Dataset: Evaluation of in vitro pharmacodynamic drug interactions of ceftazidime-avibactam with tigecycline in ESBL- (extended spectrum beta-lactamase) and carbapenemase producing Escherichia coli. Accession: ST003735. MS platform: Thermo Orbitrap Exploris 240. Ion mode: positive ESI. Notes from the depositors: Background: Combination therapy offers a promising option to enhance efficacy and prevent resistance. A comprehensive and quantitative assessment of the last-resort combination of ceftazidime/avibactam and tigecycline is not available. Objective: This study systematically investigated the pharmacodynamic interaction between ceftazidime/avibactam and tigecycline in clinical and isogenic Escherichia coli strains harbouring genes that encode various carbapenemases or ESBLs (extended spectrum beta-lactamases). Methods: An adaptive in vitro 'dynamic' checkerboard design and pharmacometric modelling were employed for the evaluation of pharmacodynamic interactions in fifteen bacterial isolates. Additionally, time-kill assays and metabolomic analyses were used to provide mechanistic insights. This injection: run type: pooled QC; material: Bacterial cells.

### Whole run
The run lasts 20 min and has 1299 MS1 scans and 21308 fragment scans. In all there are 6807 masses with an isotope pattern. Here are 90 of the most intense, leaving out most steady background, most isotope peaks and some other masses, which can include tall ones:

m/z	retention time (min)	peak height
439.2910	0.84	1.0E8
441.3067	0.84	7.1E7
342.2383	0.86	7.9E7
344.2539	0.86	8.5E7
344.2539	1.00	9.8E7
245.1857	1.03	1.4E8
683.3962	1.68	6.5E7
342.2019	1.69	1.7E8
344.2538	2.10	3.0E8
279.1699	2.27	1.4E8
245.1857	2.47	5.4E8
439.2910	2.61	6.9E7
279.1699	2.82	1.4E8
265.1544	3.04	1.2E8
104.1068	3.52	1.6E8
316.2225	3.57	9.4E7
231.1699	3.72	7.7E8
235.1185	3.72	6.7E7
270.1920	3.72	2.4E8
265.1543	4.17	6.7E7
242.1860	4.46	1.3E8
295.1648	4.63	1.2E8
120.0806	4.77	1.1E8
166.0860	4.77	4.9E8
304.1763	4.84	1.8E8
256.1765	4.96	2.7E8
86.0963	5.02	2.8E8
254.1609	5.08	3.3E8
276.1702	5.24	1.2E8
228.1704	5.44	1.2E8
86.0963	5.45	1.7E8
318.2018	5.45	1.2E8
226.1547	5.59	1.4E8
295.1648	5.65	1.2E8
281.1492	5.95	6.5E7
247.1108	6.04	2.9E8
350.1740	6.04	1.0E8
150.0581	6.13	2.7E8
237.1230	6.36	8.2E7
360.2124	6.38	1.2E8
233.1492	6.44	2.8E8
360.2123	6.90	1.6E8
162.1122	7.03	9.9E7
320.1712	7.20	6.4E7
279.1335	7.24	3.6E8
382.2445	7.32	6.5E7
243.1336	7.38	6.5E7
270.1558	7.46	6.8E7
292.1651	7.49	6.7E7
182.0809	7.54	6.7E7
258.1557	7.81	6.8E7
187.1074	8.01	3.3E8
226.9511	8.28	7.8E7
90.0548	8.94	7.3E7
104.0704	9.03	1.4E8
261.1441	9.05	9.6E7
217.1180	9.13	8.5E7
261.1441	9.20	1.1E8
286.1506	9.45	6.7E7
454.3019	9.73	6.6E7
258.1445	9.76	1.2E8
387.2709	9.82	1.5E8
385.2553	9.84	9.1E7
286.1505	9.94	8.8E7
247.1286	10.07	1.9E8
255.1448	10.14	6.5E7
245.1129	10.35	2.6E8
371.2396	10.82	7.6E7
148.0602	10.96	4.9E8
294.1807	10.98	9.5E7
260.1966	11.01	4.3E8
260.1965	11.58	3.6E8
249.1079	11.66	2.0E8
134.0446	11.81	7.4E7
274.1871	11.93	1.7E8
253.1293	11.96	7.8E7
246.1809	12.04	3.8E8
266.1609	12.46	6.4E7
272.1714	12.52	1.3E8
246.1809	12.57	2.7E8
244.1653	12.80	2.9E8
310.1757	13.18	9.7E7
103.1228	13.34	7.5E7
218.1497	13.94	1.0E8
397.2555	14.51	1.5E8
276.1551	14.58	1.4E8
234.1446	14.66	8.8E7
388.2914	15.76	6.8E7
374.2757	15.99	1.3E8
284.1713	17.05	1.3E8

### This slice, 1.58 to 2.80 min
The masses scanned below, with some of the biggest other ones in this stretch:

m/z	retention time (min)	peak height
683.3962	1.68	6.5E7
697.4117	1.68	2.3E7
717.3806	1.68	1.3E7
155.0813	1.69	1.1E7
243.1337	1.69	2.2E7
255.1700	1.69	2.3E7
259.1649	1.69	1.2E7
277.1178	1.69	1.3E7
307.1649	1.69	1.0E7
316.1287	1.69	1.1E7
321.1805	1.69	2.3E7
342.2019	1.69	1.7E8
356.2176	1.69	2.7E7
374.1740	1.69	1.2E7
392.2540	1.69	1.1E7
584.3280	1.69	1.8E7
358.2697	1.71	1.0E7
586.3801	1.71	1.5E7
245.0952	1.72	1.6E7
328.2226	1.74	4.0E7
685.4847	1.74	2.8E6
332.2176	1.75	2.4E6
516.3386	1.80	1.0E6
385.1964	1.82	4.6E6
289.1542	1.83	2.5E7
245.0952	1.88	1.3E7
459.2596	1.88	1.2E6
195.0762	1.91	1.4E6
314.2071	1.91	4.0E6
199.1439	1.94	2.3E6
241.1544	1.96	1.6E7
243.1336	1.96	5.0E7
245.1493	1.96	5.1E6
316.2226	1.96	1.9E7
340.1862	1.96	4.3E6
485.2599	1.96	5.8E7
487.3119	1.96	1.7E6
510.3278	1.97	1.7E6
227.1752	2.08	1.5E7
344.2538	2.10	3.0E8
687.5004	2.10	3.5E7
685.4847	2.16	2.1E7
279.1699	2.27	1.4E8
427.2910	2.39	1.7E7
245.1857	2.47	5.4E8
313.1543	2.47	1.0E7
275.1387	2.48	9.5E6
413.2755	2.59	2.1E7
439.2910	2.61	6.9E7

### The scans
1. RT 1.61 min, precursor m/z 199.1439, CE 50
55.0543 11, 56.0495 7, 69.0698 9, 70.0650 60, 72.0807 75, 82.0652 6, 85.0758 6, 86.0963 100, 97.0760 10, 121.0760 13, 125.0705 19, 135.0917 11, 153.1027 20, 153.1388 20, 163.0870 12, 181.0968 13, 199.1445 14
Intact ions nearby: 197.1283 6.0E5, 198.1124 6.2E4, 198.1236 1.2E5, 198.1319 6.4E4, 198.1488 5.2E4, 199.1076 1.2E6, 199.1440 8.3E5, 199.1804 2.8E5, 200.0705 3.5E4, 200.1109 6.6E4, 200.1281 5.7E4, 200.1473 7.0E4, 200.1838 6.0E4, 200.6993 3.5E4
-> Ion formula C10H19N2O2+; adduct and structure open. Confidence 1.00.
Annotated peaks: 55.0543: C4H7+; 56.0495: C3H6N+; 69.0698: C5H9+; 70.0650: C4H8N+; 72.0807: C4H10N+; 82.0652: C5H8N+; 85.0758: C4H9N2+; 86.0963: C5H12N+; 97.0760: C5H9N2+; 121.0760: C7H9N2+; 125.0705: C6H9N2O+ (C4H10O lost); 135.0917: C8H11N2+; 153.1027: C8H13N2O+ (C2H6O lost); 153.1388: C9H17N2+ (CH2O2 lost); 199.1445: C10H19N2O2+ (precursor)
Ranked candidates for C10H18N2O2 [M+H]+: 3,6-Diisopropylpiperazine-2,5-dione, CC(C)C1NC(=O)C(C(C)C)NC1=O: 22%; 3-propan-2-yl-6-propylpiperazine-2,5-dione, CCCC1NC(=O)C(C(C)C)NC1=O: 14%; none of these: 64%

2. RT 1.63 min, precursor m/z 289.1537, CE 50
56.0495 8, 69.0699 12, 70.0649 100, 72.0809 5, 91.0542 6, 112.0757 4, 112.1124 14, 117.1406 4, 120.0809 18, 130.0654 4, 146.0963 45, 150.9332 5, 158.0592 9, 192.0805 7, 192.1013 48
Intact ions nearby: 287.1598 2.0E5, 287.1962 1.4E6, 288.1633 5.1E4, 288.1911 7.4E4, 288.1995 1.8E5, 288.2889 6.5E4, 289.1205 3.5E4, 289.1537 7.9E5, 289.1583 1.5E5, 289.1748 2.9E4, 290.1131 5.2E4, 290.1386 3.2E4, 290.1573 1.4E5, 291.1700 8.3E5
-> Likely formula C16H20N2O3 ([M+H]+, ion C16H21N2O3+). Confidence 0.92. Class: Carboxylic acids and derivatives.
Annotated peaks: 56.0495: C3H6N+; 69.0699: C5H9+; 70.0649: C4H8N+; 72.0809: C4H10N+; 91.0542: C7H7+; 112.0757: C6H10NO+; 112.1124: C7H14N+; 120.0809: C8H10N+; 130.0654: C9H8N+; 146.0963: C10H12N+; 158.0592: C10H8NO+; 192.0805: C14H10N+; 192.1013: C11H14NO2+ (C5H7NO lost)

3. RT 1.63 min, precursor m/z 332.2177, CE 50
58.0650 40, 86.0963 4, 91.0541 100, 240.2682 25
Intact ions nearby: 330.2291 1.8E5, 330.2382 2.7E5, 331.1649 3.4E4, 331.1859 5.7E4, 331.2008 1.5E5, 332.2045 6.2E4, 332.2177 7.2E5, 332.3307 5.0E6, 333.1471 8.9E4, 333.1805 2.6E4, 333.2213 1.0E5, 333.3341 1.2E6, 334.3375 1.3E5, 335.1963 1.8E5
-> Likely formula C15H29N3O5 ([M+H]+, ion C15H30N3O5+). A better scan would help confirm this. Confidence 0.92. The spectrum may be mixed.
Annotated peaks: 58.0650: C3H8N+; 86.0963: C5H12N+; 91.0541: C7H7+
Ranked candidates for C15H29N3O5 [M+H]+: Ile-Thr-Val, CCC(C)C(N)C(=O)NC(C(=O)NC(C(=O)O)C(C)C)C(C)O: 45%; Leu-Thr-Val, CC(C)CC(N)C(=O)NC(C(=O)NC(C(=O)O)C(C)C)C(C)O: 7%; none of these: 48%

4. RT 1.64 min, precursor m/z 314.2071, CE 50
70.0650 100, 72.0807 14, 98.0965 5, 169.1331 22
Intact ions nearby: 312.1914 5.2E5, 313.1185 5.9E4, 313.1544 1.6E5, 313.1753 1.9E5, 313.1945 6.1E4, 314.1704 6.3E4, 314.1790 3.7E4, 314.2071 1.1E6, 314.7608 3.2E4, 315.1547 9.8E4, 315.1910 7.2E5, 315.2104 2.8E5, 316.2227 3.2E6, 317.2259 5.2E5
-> Tentatively Pro-Val-Val, CC(C)C(NC(=O)C(NC(=O)C1CCCN1)C(C)C)C(=O)O or a related isomer (C15H27N3O4, [M+H]+). Confidence 0.66.
Annotated peaks: 70.0650: C4H8N+; 72.0807: C4H10N+; 98.0965: C6H12N+; 169.1331: C9H17N2O+

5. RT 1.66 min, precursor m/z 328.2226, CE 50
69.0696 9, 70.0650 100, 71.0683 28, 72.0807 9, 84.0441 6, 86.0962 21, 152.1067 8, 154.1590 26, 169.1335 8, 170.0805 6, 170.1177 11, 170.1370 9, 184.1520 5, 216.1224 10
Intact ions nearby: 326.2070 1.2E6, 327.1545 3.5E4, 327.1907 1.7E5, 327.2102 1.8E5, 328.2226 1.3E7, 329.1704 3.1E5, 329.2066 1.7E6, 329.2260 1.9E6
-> Likely formula C16H29N3O4 ([M+H]+, ion C16H30N3O4+). Confidence 0.98. Class: Carboxylic acids and derivatives.
Annotated peaks: 69.0696: C5H9+; 70.0650: C4H8N+; 72.0807: C4H10N+; 84.0441: C4H6NO+; 86.0962: C5H12N+; 152.1067: C9H14NO+; 154.1590: C10H20N+; 169.1335: C9H17N2O+; 170.0805: C8H12NO3+; 170.1177: C9H16NO2+; 216.1224: C10H18NO4+

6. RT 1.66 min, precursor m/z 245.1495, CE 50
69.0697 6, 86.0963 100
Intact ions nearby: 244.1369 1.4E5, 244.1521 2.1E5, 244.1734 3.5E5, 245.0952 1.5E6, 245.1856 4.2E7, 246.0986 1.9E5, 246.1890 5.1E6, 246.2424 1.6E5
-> Likely formula C11H20N2O4 ([M+H]+, ion C11H21N2O4+). Confidence 0.97. Class: Carboxylic acids and derivatives.
Annotated peaks: 69.0697: C5H9+; 86.0963: C5H12N+

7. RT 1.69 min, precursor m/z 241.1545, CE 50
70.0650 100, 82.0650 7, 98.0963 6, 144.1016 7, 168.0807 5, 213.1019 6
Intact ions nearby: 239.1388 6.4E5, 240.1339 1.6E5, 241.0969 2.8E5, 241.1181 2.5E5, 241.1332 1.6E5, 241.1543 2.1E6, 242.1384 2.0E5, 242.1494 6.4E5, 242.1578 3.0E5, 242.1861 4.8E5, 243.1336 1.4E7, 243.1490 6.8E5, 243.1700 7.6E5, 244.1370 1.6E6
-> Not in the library, but it fragments like Pro-ile (CCC(C)C(NC(=O)C1CCCN1)C(=O)O) offset by +12.0000 = +C. Likely C12H20N2O3, observed as [M+H]+. The formula is firmer than the structure.
Annotated peaks: 70.0650: C4H8N+; 82.0650: C5H8N+; 98.0963: C6H12N+; 144.1016: C7H14NO2+ (C5H7NO lost)

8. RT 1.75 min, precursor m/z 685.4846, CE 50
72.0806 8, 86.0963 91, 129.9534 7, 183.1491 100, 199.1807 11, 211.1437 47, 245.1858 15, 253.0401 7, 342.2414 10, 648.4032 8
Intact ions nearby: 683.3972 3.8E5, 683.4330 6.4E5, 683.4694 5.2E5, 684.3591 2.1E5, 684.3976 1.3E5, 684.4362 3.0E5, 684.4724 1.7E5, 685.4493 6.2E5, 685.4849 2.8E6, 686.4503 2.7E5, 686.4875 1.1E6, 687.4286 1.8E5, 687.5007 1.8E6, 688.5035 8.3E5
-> By mass alone: 86.0963 C5H12N+, 72.0806 C4H10N+. Often a marker: 86.0963 (leucine or isoleucine immonium); isomers are possible. Candidate ion formulas, none certain: C33H69N2O12+ 0.21.

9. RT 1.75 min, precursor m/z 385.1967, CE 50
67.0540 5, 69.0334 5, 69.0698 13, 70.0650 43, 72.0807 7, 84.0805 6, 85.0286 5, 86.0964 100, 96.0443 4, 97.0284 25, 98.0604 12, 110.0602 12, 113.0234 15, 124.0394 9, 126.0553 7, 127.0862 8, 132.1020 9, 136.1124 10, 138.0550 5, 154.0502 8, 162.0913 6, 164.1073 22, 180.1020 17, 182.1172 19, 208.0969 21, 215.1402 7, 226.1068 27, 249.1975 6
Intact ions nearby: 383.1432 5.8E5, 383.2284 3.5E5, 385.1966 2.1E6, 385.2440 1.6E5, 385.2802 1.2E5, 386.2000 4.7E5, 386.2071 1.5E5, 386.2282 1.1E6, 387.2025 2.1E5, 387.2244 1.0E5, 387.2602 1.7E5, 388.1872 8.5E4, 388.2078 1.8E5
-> Precursor loses C8H13NO5 to 182.1172. Candidate ion formulas, none certain: C18H29N2O7+ 0.77. If right, neutral C18H28N2O7, [M+H]+. Assuming C18H29N2O7+: assigned ions: 226.1068 C11H16NO4+, 208.0969 C11H14NO3+, 182.1172 C10H16NO2+, 180.1020 C10H14NO2+, 164.1073 C10H14NO+, 162.0913 C10H12NO+, 154.0502 C7H8NO3+, 138.0550 C7H8NO2+, 136.1124 C9H14N+, 132.1020 C6H14NO2+, 127.0862 C6H11N2O+, 126.0553 C6H8NO2+, 124.0394 C6H6NO2+, 113.0234 C5H5O3+, 110.0602 C6H8NO+, 98.0604 C5H8NO+, 97.0284 C5H5O2+, 96.0443 C5H6NO+, 86.0964 C5H12N+, 85.0286 C4H5O2+, 84.0805 C5H10N+, 72.0807 C4H10N+, 70.0650 C4H8N+, 69.0698 C5H9+, 69.0334 C4H5O+, 67.0540 C5H7+.

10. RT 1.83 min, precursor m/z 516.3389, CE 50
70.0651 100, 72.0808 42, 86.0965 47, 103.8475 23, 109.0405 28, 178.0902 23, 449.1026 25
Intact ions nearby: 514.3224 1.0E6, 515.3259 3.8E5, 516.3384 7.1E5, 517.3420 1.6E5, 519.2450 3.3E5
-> By mass alone: 86.0965 C5H12N+, 72.0808 C4H10N+, 70.0651 C4H8N+. Often a marker: 86.0965 (leucine or isoleucine immonium), 70.0651 (proline immonium); isomers are possible.

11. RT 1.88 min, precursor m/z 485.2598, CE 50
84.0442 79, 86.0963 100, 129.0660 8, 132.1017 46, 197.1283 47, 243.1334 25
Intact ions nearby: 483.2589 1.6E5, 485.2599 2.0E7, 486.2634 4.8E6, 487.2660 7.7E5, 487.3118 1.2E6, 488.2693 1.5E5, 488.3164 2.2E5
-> Tentative composition C22H37N4O8+. Confidence 0.90. Class: Carboxylic acids and derivatives.
Annotated peaks: 84.0442: C4H6NO+; 86.0963: C5H12N+; 129.0660: C5H9N2O2+; 132.1017: C6H14NO2+; 197.1283: C10H17N2O2+; 243.1334: C11H19N2O4+

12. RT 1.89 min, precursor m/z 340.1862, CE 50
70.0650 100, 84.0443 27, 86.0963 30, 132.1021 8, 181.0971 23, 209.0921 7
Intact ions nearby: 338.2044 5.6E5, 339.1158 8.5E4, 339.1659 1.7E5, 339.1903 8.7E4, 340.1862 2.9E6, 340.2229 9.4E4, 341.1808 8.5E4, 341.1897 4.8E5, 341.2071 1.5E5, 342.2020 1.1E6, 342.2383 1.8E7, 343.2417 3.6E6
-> Tentatively CCC(C)C(NC(=O)C1CCC(=O)N1)C(=O)N1CCCC1C(=O)O or a related isomer (C16H25N3O5, [M+H]+). Confidence 0.51.
Annotated peaks: 70.0650: C4H8N+; 84.0443: C4H6NO+; 86.0963: C5H12N+; 132.1021: C6H14NO2+; 181.0971: C9H13N2O2+; 209.0921: C10H13N2O3+
Ranked candidates for C16H25N3O5 [M+H]+: CCC(C)C(NC(=O)C1CCC(=O)N1)C(=O)N1CCCC1C(=O)O: 6%; CC(C)CC(NC(=O)C1CCCN1C(=O)C1CCC(=O)N1)C(=O)O (in silico): 3%; CCC(C)C(NC(=O)C1CCCN1C(=O)C1CCC(=O)N1)C(=O)O (in silico): 3%; none of these: 88%

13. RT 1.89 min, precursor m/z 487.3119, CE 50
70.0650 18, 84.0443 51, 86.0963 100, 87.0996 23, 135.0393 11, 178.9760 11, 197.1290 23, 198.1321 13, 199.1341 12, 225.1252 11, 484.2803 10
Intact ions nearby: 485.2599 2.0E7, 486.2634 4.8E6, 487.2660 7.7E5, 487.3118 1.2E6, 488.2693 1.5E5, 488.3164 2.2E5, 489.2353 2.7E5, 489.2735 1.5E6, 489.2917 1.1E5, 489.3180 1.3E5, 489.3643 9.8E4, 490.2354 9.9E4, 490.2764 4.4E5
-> Tentative composition C23H43N4O7+. Confidence 0.69.
Annotated peaks: 70.0650: C4H8N+; 84.0443: C4H6NO+; 86.0963: C5H12N+; 135.0393: C3H7N2O4+; 197.1290: C10H17N2O2+; 225.1252: C14H15N3+•

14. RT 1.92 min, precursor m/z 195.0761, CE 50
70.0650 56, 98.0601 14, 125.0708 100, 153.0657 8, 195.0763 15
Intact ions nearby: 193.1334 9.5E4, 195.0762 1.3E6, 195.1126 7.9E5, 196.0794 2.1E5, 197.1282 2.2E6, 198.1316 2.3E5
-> Ion formula C9H11N2O3+; adduct and structure open. Confidence 1.00.
Annotated peaks: 70.0650: C4H8N+; 98.0601: C5H8NO+ (C4H3NO2 lost); 125.0708: C6H9N2O+ (C3H2O2 lost); 153.0657: C7H9N2O2+ (C2H2O lost); 195.0763: C9H11N2O3+ (precursor)

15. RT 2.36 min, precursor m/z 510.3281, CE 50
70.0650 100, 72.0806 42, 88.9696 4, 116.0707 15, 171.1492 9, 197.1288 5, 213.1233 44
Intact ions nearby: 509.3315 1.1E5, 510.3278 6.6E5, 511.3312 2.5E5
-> Likely formula C25H43N5O6 ([M+H]+, ion C25H44N5O6+). Confidence 0.99.
Annotated peaks: 70.0650: C4H8N+; 72.0806: C4H10N+; 116.0707: C5H10NO2+; 171.1492: C9H19N2O+; 197.1288: C10H17N2O2+; 213.1233: C10H17N2O3+
Ranked candidates for C25H43N5O6 [M+H]+: CC(C)C(N)C(=O)NC(C(=O)NC(C(=O)N1CCCC1C(=O)N1CCCC1C(=O)O)C(C)C)C(C)C: 53%; none of these: 47%

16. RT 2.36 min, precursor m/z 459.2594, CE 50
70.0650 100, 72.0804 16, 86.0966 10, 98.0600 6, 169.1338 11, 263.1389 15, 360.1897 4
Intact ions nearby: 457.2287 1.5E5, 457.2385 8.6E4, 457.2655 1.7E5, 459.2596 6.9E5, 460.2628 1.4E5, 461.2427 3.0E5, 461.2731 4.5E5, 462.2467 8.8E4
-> Likely formula C24H34N4O5 ([M+H]+, ion C24H35N4O5+). Confidence 1.00. Class: Polypeptides.
Annotated peaks: 70.0650: C4H8N+; 72.0804: C4H10N+; 86.0966: C5H12N+; 98.0600: C5H8NO+; 169.1338: C9H17N2O+; 263.1389: C14H19N2O3+
Ranked candidates for C24H34N4O5 [M+H]+: CC(C)C(N)C(=O)N1CCCC1C(=O)N1CCCC1C(=O)NC(Cc1ccccc1)C(=O)O (in silico): 22%; none of these: 78%

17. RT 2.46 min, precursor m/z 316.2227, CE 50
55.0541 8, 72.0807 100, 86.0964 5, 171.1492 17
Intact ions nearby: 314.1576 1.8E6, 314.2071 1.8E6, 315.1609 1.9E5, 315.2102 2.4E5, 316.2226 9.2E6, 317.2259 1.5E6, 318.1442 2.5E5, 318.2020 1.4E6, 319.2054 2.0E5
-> Likely CC(C)C(N)C(=O)NC(C(=O)NC(C(=O)O)C(C)C)C(C)C or a close isomer (C15H29N3O4, [M+H]+). Confidence 0.77. Class: Polypeptides.
Annotated peaks: 55.0541: C4H7+; 72.0807: C4H10N+; 86.0964: C5H12N+; 171.1492: C9H19N2O+

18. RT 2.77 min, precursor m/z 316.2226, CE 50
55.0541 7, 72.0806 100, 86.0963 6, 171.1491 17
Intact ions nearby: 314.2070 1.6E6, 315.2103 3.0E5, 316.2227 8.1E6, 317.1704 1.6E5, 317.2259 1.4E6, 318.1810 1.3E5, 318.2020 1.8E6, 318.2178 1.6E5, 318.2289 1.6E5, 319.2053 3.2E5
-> Likely CC(C)C(N)C(=O)NC(C(=O)NC(C(=O)O)C(C)C)C(C)C or a close isomer (C15H29N3O4, [M+H]+). Confidence 0.77. Class: Polypeptides.
Annotated peaks: 55.0541: C4H7+; 72.0806: C4H10N+; 86.0963: C5H12N+; 171.1491: C9H19N2O+

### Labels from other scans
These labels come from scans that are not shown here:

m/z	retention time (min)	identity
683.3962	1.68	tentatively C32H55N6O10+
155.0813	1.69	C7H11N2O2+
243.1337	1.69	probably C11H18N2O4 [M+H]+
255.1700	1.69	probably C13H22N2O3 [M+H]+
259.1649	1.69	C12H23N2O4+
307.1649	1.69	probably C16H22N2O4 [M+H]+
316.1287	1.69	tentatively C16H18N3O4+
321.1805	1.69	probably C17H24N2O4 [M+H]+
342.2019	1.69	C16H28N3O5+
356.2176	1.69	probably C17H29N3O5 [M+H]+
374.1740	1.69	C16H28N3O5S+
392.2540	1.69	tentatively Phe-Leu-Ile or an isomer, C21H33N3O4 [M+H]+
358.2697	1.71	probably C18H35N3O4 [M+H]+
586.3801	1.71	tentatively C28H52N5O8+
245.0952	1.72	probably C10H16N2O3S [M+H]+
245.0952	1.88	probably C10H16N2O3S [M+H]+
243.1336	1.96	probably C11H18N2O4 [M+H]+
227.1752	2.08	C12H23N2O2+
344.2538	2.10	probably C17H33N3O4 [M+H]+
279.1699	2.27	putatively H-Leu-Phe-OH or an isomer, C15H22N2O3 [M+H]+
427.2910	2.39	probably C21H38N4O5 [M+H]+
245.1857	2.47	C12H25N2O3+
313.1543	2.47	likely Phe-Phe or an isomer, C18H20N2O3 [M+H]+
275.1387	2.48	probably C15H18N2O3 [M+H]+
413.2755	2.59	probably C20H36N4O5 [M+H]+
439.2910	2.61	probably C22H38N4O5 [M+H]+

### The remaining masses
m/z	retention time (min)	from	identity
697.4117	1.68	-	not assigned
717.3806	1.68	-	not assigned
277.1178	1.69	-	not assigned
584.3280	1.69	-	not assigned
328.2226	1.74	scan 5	probably C16H29N3O4 [M+H]+
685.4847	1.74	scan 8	not assigned
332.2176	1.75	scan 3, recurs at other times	probably C15H29N3O5 [M+H]+ (the spectrum may be mixed) (perhaps background, or a peak's tail)
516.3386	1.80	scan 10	not assigned
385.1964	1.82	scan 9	not assigned
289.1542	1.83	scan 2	probably C16H20N2O3 [M+H]+
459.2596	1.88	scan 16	probably C24H34N4O5 [M+H]+
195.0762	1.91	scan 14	C9H11N2O3+
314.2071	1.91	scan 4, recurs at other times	tentatively Pro-Val-Val or an isomer, C15H27N3O4 [M+H]+ (perhaps background, or a peak's tail)
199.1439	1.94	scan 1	C10H19N2O2+
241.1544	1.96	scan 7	probably C12H20N2O3 [M+H]+
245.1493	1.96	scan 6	probably C11H20N2O4 [M+H]+
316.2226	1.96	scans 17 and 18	likely CC(C)C(N)C(=O)NC(C(=O)NC(C(=O)O)C(C)C)C(C)C or an isomer, C15H29N3O4 [M+H]+
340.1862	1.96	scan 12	tentatively CCC(C)C(NC(=O)C1CCC(=O)N1)C(=O)N1CCCC1C(=O)O or an isomer, C16H25N3O5 [M+H]+
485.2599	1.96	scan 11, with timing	probably [2M+H]+ of the molecule that gives 243.1336 (C11H18N2O4)
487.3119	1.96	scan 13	tentatively C23H43N4O7+
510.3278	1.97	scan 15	probably C25H43N5O6 [M+H]+
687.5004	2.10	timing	probably [2M+H]+ of the molecule that gives 344.2538 (C17H33N3O4)
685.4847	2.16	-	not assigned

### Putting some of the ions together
- At 1.96 min, 2 masses probably come from one molecule, C11H18N2O4: 243.1336 [M+H]+ and 485.2599 [2M+H]+.
- At 2.10 min, 2 masses probably come from one molecule, C17H33N3O4: 344.2538 [M+H]+ and 687.5004 [2M+H]+.